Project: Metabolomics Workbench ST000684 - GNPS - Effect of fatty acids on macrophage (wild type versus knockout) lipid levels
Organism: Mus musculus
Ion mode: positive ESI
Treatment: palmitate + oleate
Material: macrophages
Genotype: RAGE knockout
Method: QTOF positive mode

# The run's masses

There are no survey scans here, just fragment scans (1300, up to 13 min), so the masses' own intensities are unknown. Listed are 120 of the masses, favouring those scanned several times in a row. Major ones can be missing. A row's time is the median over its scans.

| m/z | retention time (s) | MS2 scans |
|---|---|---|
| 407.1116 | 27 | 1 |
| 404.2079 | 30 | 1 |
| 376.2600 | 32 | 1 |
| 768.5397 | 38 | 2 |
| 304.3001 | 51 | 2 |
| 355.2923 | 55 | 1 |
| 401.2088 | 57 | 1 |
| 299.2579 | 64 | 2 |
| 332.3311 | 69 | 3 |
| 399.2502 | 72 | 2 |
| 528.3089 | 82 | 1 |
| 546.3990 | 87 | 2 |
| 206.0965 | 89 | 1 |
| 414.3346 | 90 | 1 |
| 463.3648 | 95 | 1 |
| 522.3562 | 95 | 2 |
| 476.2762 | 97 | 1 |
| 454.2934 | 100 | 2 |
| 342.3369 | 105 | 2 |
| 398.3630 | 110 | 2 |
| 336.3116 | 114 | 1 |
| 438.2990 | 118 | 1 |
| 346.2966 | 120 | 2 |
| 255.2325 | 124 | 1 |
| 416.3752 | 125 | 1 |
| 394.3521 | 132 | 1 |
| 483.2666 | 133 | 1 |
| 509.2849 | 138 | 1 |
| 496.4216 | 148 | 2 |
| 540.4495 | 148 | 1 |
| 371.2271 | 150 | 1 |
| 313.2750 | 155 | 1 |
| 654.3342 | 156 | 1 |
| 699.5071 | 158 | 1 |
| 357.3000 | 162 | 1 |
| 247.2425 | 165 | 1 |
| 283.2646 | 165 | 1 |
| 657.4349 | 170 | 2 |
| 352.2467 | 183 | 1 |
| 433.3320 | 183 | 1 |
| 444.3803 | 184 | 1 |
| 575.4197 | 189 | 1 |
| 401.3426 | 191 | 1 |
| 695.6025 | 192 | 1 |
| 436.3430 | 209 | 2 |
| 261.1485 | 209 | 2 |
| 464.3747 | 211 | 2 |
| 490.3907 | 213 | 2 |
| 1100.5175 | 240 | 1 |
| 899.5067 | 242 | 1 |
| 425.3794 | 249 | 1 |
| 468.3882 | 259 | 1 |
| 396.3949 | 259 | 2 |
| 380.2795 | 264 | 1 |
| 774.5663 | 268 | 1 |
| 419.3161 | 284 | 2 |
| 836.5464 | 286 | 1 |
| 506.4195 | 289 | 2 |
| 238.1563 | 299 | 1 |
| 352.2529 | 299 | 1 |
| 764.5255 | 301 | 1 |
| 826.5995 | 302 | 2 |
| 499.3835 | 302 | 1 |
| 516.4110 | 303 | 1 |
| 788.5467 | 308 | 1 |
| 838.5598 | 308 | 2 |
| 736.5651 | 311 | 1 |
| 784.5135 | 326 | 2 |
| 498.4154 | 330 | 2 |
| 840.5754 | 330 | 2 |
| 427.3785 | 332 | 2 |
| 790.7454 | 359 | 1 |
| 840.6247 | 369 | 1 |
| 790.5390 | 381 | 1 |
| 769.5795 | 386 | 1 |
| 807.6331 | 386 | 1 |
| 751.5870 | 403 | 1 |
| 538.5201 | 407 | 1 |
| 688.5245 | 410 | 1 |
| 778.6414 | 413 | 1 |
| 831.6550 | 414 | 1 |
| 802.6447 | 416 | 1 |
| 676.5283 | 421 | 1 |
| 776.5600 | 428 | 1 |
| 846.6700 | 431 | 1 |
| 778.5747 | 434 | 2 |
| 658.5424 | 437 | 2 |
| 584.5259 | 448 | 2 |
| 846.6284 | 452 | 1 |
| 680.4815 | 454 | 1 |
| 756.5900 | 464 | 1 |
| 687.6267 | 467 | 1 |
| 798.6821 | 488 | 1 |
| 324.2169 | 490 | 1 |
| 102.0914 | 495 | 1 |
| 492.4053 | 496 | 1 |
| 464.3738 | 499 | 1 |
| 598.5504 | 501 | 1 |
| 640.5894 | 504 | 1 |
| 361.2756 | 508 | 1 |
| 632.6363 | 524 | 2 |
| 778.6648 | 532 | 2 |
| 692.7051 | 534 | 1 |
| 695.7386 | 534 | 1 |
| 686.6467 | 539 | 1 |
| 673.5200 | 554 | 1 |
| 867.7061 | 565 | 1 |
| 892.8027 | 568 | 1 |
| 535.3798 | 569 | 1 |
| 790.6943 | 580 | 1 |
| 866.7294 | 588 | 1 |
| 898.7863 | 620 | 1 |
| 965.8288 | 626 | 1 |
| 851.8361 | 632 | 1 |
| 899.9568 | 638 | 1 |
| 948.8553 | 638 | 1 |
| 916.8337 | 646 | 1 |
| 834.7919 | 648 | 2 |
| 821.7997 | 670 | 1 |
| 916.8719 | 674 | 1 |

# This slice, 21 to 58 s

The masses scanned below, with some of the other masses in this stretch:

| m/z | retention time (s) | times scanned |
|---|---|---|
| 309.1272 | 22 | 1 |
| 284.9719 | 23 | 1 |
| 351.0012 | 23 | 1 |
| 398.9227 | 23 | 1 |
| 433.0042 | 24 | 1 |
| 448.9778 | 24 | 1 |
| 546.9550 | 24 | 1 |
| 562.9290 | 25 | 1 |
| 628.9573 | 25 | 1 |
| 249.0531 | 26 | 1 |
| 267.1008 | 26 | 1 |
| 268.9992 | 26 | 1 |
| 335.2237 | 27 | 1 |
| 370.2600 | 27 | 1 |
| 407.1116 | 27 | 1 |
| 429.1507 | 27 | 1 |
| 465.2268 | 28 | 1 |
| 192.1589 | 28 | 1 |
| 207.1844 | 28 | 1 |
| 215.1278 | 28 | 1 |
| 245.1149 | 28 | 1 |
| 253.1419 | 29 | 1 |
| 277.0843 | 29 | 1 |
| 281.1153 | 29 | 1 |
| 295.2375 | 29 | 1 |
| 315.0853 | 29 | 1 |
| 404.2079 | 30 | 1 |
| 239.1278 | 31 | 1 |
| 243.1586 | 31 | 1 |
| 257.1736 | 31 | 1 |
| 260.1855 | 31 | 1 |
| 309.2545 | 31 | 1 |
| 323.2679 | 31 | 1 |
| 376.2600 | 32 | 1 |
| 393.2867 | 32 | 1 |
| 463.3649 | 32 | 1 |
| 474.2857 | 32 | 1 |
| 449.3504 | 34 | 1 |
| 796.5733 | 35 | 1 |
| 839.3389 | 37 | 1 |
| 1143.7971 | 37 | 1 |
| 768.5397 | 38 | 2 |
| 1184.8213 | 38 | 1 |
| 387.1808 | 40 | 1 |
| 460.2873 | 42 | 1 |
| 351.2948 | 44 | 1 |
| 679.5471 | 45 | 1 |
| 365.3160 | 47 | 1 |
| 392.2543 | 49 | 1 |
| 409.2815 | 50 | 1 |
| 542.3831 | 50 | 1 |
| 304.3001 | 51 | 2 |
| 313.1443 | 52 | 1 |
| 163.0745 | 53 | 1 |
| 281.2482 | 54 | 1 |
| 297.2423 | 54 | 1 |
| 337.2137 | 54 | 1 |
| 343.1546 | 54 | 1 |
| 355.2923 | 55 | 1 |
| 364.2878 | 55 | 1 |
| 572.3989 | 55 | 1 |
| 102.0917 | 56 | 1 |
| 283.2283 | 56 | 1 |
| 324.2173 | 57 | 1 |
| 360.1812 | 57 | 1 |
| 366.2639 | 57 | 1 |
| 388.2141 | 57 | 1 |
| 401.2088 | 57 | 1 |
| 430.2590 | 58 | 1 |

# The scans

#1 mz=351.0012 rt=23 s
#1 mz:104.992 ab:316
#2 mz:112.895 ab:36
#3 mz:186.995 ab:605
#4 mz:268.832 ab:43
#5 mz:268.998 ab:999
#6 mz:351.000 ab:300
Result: Probably not a sample metabolite as such: salt cluster ion, C8H12O8Na5+. Confidence 0.88.

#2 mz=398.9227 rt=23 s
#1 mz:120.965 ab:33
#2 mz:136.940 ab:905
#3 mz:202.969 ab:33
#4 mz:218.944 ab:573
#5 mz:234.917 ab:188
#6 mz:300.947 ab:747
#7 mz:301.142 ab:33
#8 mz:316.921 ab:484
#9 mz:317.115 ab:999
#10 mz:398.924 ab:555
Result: Reads as inorganic or metal-containing ion. Confidence 0.80.

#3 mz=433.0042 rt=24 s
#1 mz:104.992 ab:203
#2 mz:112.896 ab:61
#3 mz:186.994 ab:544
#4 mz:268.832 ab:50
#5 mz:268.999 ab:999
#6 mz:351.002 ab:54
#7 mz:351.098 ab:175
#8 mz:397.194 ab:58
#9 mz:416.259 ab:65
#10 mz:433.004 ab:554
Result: Probably not a sample metabolite as such: salt cluster ion, C10H15O10Na6+. Confidence 0.83.

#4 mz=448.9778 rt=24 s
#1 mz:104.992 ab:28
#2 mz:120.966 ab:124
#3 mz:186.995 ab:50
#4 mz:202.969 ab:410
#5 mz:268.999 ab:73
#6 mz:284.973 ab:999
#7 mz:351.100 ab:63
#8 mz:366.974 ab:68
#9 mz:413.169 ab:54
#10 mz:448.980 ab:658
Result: Reads as inorganic or metal-containing ion. Confidence 0.80.

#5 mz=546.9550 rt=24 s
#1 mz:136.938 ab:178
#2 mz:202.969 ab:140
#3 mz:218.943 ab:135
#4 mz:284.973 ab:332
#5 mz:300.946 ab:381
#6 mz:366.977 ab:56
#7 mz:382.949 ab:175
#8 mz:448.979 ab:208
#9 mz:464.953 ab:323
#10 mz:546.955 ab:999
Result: Reads as inorganic or metal-containing ion. Confidence 0.80.

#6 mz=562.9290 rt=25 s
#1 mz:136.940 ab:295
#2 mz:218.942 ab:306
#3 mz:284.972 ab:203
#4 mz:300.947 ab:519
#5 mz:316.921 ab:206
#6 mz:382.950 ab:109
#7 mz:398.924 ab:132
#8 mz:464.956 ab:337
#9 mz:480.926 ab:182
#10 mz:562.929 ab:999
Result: Reads as inorganic or metal-containing ion. Confidence 0.80.

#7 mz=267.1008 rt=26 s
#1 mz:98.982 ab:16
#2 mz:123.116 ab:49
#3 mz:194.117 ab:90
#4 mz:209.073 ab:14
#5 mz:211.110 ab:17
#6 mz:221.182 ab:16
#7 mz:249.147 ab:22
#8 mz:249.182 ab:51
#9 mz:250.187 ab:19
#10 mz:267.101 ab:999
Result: Unknown.

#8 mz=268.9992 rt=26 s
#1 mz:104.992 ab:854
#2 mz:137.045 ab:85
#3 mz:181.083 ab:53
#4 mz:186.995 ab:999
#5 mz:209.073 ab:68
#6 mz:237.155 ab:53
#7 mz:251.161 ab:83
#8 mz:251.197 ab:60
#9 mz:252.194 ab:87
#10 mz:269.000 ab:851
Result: Probably not a sample metabolite as such: salt cluster ion, C6H9O6Na4+. Confidence 0.97.

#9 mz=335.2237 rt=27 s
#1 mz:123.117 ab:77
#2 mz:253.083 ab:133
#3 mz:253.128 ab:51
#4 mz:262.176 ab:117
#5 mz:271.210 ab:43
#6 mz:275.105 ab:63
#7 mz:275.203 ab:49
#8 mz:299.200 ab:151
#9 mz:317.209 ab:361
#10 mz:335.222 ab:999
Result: Tentative composition C20H31O4+. Confidence 0.73.
Assigned peaks:
- 123.117 C9H15+
- 299.200 C20H27O2+ loss of 2 H2O
- 317.209 C20H29O3+ loss of H2O
- 335.222 C20H31O4+ precursor

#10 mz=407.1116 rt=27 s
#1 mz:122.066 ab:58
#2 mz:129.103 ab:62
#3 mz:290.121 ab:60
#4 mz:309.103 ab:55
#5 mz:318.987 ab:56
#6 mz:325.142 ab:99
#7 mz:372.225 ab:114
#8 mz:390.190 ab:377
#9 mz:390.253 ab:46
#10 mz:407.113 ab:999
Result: Not annotated.

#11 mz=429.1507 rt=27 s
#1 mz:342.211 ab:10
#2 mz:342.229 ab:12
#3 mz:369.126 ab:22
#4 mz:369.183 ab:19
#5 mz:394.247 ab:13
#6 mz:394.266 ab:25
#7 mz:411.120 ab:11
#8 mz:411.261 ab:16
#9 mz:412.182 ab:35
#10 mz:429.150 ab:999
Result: Not annotated.

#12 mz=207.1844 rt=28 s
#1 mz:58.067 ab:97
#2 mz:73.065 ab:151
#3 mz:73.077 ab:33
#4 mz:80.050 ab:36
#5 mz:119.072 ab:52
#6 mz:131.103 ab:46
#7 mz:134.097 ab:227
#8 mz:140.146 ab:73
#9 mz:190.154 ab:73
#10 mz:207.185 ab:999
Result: Tentative composition C13H23N2+. The call may need more than this one scan.

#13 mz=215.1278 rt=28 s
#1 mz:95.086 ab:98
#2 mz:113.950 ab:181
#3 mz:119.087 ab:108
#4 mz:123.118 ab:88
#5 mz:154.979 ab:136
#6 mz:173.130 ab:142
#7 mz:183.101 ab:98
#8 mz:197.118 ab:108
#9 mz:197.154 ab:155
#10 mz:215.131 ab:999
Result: Neutral losses: H2O to 197.118, CH4O to 183.101. Small ions: 95.086 C7H11+.

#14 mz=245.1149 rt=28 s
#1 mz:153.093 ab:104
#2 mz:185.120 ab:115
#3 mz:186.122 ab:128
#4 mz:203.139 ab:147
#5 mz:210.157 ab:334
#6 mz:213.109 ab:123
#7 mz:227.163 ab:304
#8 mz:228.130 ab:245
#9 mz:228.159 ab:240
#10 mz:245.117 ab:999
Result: No confident match or formula.

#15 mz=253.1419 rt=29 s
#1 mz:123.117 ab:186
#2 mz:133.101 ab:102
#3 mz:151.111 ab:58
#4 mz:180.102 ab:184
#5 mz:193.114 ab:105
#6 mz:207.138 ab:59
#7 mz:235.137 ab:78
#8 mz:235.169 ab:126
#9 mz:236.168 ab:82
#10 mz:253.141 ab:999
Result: Small ions: 133.101 C10H13+, 123.117 C9H15+.

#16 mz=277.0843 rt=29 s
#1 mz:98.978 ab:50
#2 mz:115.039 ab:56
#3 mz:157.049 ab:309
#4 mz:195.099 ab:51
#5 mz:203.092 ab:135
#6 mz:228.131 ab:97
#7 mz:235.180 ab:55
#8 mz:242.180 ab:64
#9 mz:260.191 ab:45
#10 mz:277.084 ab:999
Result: Ion formula C13H18KO4+; adduct and structure open. This ion alone may not settle the call.

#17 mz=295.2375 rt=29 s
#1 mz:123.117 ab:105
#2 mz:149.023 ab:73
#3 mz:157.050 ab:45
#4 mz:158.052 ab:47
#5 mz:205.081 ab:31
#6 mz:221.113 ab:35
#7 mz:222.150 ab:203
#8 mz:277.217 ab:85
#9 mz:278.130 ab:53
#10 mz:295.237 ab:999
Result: Tentative composition C17H31N2O2+.

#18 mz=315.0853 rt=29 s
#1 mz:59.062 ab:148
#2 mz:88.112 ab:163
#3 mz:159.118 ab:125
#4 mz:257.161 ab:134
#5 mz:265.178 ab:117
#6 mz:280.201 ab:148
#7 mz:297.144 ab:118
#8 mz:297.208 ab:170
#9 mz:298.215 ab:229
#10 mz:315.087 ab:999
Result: Small ions: 159.118 C12H15+, 88.112 C5H14N+.

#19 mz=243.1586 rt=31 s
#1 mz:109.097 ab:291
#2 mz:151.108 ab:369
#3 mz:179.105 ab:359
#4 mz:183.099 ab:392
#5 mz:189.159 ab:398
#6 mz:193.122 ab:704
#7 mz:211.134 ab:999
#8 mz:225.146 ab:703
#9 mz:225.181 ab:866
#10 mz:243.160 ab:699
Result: Tentative composition C13H23O4+.

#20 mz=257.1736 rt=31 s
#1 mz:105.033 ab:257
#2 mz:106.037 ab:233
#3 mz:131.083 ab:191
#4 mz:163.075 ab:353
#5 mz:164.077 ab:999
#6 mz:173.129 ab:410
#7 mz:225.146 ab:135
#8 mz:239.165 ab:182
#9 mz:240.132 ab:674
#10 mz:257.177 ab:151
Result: Neutral losses: CH4O to 225.146.

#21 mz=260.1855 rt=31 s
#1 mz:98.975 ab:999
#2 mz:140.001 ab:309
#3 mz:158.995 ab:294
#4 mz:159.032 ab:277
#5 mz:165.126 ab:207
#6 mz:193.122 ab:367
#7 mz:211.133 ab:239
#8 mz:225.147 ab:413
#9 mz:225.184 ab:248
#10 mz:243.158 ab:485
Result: Tentative composition C13H26NO4+. Some main peaks are unassigned, so the spectrum may be mixed.

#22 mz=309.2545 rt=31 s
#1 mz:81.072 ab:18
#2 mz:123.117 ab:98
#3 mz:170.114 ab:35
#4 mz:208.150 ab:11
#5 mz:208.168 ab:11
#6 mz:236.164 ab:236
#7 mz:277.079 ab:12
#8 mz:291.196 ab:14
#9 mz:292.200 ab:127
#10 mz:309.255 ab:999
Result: Ion C18H33N2O2+, likely [M+H]+ of C18H32N2O2; structure open. This scan alone may not settle the call. Confidence 0.85.
Assigned peaks:
- 123.117 C9H15+
- 236.164 C14H22NO2+ loss of C4H11N
- 309.255 C18H33N2O2+ precursor

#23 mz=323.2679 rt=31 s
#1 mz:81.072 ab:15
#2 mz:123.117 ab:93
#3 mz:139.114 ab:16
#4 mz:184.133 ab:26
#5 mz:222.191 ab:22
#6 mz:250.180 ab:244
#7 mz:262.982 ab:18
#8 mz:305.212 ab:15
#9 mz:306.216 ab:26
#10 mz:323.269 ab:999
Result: Tentative formulas, best first: C19H35N2O2+, score 0.08. Small ions: 123.117 C9H15+.

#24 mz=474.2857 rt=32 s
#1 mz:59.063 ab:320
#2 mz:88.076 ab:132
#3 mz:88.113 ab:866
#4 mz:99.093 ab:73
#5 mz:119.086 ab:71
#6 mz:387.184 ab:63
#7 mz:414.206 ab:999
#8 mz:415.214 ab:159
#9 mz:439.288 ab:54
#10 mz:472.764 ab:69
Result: Small ions: 119.086 C9H11+, 88.076 C4H10NO+.

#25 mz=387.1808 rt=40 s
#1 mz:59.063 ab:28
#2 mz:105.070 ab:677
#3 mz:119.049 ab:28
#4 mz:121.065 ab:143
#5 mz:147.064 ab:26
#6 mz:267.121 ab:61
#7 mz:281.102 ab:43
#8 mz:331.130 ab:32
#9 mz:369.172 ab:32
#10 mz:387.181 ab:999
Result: Ion C22H27O6+, likely [M+H]+ of C22H26O6; structure open. Confidence 0.88.
Structure candidates for C22H26O6 [M+H]+, most likely first:
- Cc1ccc(C2OC3COC(c4ccc(C)cc4)OC3C(C(O)CO)O2)cc1, p=0.51
- Cc1ccc(C2OCC(C3OC(c4ccc(C)cc4)OC3C(O)CO)O2)cc1, p=0.05
- Cc1ccc(C2OCC(C(O)C(O)C3COC(c4ccc(C)cc4)O3)O2)cc1, p=0.04
- not listed, p=0.40
Assigned peaks:
- 105.070 C8H9+
- 119.049 C8H7O+
- 121.065 C8H9O+
- 267.121 C14H19O5+
- 281.102 C14H17O6+
- 387.181 C22H27O6+ precursor

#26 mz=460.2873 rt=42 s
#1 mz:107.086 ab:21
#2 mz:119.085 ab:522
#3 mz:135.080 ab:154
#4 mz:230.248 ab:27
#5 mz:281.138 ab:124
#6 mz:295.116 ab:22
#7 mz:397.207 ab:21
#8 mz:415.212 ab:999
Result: Tentative formulas, best first: C30H38NO3+, score 0.12. Small ions: 119.085 C9H11+.

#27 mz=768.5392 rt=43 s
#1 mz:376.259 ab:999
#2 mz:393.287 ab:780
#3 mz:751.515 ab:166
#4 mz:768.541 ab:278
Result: Tentatively CC(C)(C)C(=O)Nc1cc(NC(=O)C(C)(C)C)cc(NC(=O)C(C)(C)C)c1 (C21H33N3O3, [2M+NH4]+). This ion alone may not settle the call. Confidence 0.53.
Assigned peaks:
- 376.259 C21H34N3O3+
- 393.287 C21H37N4O3+
- 751.515 C42H67N6O6+ loss of NH3
- 768.541 C42H70N7O6+ precursor

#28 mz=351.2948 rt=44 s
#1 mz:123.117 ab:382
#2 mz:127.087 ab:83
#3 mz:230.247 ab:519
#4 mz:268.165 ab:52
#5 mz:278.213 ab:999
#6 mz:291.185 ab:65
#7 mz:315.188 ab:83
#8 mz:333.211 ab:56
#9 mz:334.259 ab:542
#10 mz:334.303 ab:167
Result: Small ions: 127.087 C6H11N2O+, 123.117 C9H15+.

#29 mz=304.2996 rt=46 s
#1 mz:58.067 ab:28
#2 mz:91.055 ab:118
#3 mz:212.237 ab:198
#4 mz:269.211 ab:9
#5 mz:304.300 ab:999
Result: Ion formula C21H38N+; adduct and structure open. Confidence 1.00. Likely class: Benzene and substituted derivatives.
Assigned peaks:
- 91.055 C7H7+
- 212.237 C14H30N+ loss of C7H8
- 304.300 C21H38N+ precursor

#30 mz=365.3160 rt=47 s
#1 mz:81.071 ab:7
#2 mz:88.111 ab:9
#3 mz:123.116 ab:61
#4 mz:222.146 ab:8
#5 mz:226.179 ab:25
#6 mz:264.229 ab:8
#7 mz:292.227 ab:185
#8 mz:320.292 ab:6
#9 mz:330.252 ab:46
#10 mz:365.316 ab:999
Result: Ion C22H41N2O2+, likely [M+H]+ of C22H40N2O2; structure open. Confidence 0.96.
Structure candidates for C22H40N2O2 [M+H]+, most likely first:
- CCC(C)(CC)C1C(=O)N(C2CC(C)(C)NC(C)(C)C2)C(=O)C1C(C)C, p=0.06
- CCCCCCCCCC1CC(=O)N(C2CC(C)(C)NC(C)(C)C2)C1=O (in silico), p=0.04
- not listed, p=0.90
Assigned peaks:
- 88.111 C5H14N+
- 123.116 C9H15+
- 226.179 C13H24NO2+
- 292.227 C18H30NO2+ loss of C4H11N
- 365.316 C22H41N2O2+ precursor

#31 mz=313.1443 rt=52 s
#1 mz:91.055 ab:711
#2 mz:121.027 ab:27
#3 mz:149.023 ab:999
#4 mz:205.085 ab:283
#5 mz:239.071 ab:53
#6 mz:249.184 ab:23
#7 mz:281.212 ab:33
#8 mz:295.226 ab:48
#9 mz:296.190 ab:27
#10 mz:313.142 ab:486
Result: [M+H]+ of C19H20O4; probably Benzyl butyl phthalate, CCCCOC(=O)c1ccccc1C(=O)OCc1ccccc1 or a near isomer. Confidence 0.81.
Structure candidates for C19H20O4 [M+H]+, most likely first:
- Benzyl butyl phthalate, CCCCOC(=O)c1ccccc1C(=O)OCc1ccccc1, p=0.45
- not listed, p=0.55
Assigned peaks:
- 91.055 C7H7+
- 149.023 C8H5O3+
- 205.085 C12H13O3+
- 239.071 C15H11O3+ loss of C4H10O
- 313.142 C19H21O4+ precursor

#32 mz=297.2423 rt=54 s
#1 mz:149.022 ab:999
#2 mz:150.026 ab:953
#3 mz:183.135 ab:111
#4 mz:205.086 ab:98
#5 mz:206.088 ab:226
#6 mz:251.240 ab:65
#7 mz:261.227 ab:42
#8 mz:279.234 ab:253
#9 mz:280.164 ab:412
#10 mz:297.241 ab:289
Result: Tentative composition C18H33O3+. This ion alone may not settle the call. Some main peaks are unassigned, so the spectrum may be mixed.

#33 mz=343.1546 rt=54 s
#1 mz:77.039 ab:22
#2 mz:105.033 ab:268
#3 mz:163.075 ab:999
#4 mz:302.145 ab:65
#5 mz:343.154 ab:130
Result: Tentatively Di(propylene glycol) dibenzoate, CC(COCC(C)OC(=O)c1ccccc1)OC(=O)c1ccccc1 (C20H22O5, [M+H]+). Confidence 0.69. Likely class: Benzene and substituted derivatives.
Structure candidates for C20H22O5 [M+H]+, most likely first:
- Di(propylene glycol) dibenzoate, CC(COCC(C)OC(=O)c1ccccc1)OC(=O)c1ccccc1, p=0.69
- 2-(2-benzoyloxypropoxy)propyl benzoate, CC(COC(=O)c1ccccc1)OCC(C)OC(=O)c1ccccc1, p=0.09
- 3-(3-benzoyloxypropoxy)propyl benzoate, O=C(OCCCOCCCOC(=O)c1ccccc1)c1ccccc1, p=0.08
- 2-(1-benzoyloxypropan-2-yloxy)propyl benzoate, CC(COC(=O)c1ccccc1)OC(C)COC(=O)c1ccccc1, p=0.08
- not listed, p=0.06
Assigned peaks:
- 105.033 C7H5O+
- 163.075 C10H11O2+
- 343.154 C20H23O5+ precursor

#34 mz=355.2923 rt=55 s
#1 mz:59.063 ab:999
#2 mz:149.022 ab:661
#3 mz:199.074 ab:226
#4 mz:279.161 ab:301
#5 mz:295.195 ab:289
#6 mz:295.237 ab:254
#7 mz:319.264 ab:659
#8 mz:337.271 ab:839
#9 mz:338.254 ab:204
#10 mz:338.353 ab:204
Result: Unknown.

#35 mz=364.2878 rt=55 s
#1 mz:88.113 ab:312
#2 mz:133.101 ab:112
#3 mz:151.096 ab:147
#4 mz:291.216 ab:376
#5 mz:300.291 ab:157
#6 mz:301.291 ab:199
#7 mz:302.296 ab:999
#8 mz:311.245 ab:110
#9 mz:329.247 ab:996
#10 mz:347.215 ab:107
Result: Small ions: 133.101 C10H13+.

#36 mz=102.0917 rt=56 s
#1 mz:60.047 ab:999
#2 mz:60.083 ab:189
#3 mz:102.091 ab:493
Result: Tentative composition C5H12NO+.

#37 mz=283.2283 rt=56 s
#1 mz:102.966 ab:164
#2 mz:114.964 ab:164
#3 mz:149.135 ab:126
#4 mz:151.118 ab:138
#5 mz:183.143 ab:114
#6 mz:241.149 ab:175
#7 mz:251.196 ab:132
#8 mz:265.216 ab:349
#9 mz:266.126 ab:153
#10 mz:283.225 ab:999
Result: Tentative composition C17H31O3+.

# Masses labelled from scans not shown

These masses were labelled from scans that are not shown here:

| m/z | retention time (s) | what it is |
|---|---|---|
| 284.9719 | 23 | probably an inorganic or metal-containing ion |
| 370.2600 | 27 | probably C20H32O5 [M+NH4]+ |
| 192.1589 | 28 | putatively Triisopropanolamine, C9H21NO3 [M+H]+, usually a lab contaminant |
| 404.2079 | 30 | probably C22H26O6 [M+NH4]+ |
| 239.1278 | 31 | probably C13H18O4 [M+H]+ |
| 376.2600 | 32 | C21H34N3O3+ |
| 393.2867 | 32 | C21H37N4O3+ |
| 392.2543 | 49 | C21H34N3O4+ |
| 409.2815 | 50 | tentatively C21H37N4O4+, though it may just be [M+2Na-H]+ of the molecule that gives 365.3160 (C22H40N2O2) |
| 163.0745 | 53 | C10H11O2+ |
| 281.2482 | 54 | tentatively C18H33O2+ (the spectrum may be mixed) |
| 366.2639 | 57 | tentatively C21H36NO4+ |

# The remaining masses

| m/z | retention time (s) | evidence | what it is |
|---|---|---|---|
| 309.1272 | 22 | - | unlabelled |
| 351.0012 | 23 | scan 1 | probably a salt cluster ion |
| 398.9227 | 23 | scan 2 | probably an inorganic or metal-containing ion |
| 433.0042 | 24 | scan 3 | probably a salt cluster ion |
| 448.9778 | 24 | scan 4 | probably an inorganic or metal-containing ion |
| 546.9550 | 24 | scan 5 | probably an inorganic or metal-containing ion |
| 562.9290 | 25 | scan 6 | probably an inorganic or metal-containing ion |
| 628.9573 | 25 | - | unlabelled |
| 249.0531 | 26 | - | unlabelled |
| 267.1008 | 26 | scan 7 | unlabelled |
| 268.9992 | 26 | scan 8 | probably a salt cluster ion |
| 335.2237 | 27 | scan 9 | tentatively C20H31O4+ |
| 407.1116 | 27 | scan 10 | unlabelled |
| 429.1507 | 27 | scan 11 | unlabelled |
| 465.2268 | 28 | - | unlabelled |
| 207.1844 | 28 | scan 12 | tentatively C13H23N2+ |
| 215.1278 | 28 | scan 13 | unlabelled |
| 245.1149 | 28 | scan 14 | unlabelled |
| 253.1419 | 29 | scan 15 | unlabelled |
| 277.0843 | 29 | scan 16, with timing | probably [M+K]+ of the molecule that gives 239.1278 (C13H18O4) |
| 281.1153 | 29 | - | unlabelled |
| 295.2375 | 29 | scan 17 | tentatively C17H31N2O2+ |
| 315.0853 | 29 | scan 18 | unlabelled |
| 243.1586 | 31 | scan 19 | tentatively C13H23O4+ |
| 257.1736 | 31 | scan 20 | unlabelled |
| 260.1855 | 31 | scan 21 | tentatively C13H26NO4+ (the spectrum may be mixed) |
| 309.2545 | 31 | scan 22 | probably C18H32N2O2 [M+H]+ |
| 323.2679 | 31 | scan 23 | unlabelled |
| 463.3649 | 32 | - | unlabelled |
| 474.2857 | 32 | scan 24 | unlabelled |
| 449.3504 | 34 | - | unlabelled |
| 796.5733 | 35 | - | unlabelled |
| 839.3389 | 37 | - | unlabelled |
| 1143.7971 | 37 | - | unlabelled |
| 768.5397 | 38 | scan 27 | tentatively CC(C)(C)C(=O)Nc1cc(NC(=O)C(C)(C)C)cc(NC(=O)C(C)(C)C)c1, C21H33N3O3 [2M+NH4]+, usually a lab contaminant |
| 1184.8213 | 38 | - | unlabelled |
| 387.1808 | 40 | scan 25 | probably C22H26O6 [M+H]+ |
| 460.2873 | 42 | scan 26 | unlabelled |
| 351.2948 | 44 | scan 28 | unlabelled |
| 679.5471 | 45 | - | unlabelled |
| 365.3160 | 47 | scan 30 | probably C22H40N2O2 [M+H]+ |
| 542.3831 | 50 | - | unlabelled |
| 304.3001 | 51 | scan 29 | C21H38N+ |
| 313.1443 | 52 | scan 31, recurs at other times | likely Benzyl butyl phthalate or an isomer, C19H20O4 [M+H]+, usually a lab contaminant (perhaps background, or a peak's tail) |
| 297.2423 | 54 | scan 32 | tentatively C18H33O3+ (the spectrum may be mixed) |
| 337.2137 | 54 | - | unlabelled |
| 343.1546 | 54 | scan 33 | tentatively Di(propylene glycol) dibenzoate, C20H22O5 [M+H]+, usually a lab contaminant |
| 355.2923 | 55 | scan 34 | unlabelled |
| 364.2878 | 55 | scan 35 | unlabelled |
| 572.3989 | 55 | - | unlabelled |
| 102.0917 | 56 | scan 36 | tentatively C5H12NO+ |
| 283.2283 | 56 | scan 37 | tentatively C17H31O3+ |
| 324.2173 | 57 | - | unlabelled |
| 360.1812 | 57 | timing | probably [M+NH4]+ of the molecule that gives 343.1546 (tentatively Di(propylene glycol) dibenzoate), usually a lab contaminant |
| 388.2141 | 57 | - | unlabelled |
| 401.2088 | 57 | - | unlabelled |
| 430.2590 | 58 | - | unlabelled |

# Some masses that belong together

- At 31 s, 2 masses probably come from one molecule, C13H18O4: 239.1278 [M+H]+ and 277.0843 [M+K]+.
- At 54 s, 2 masses probably come from one molecule, tentatively Di(propylene glycol) dibenzoate (C20H22O5), usually a lab contaminant: 343.1546 [M+H]+ and 360.1812 [M+NH4]+.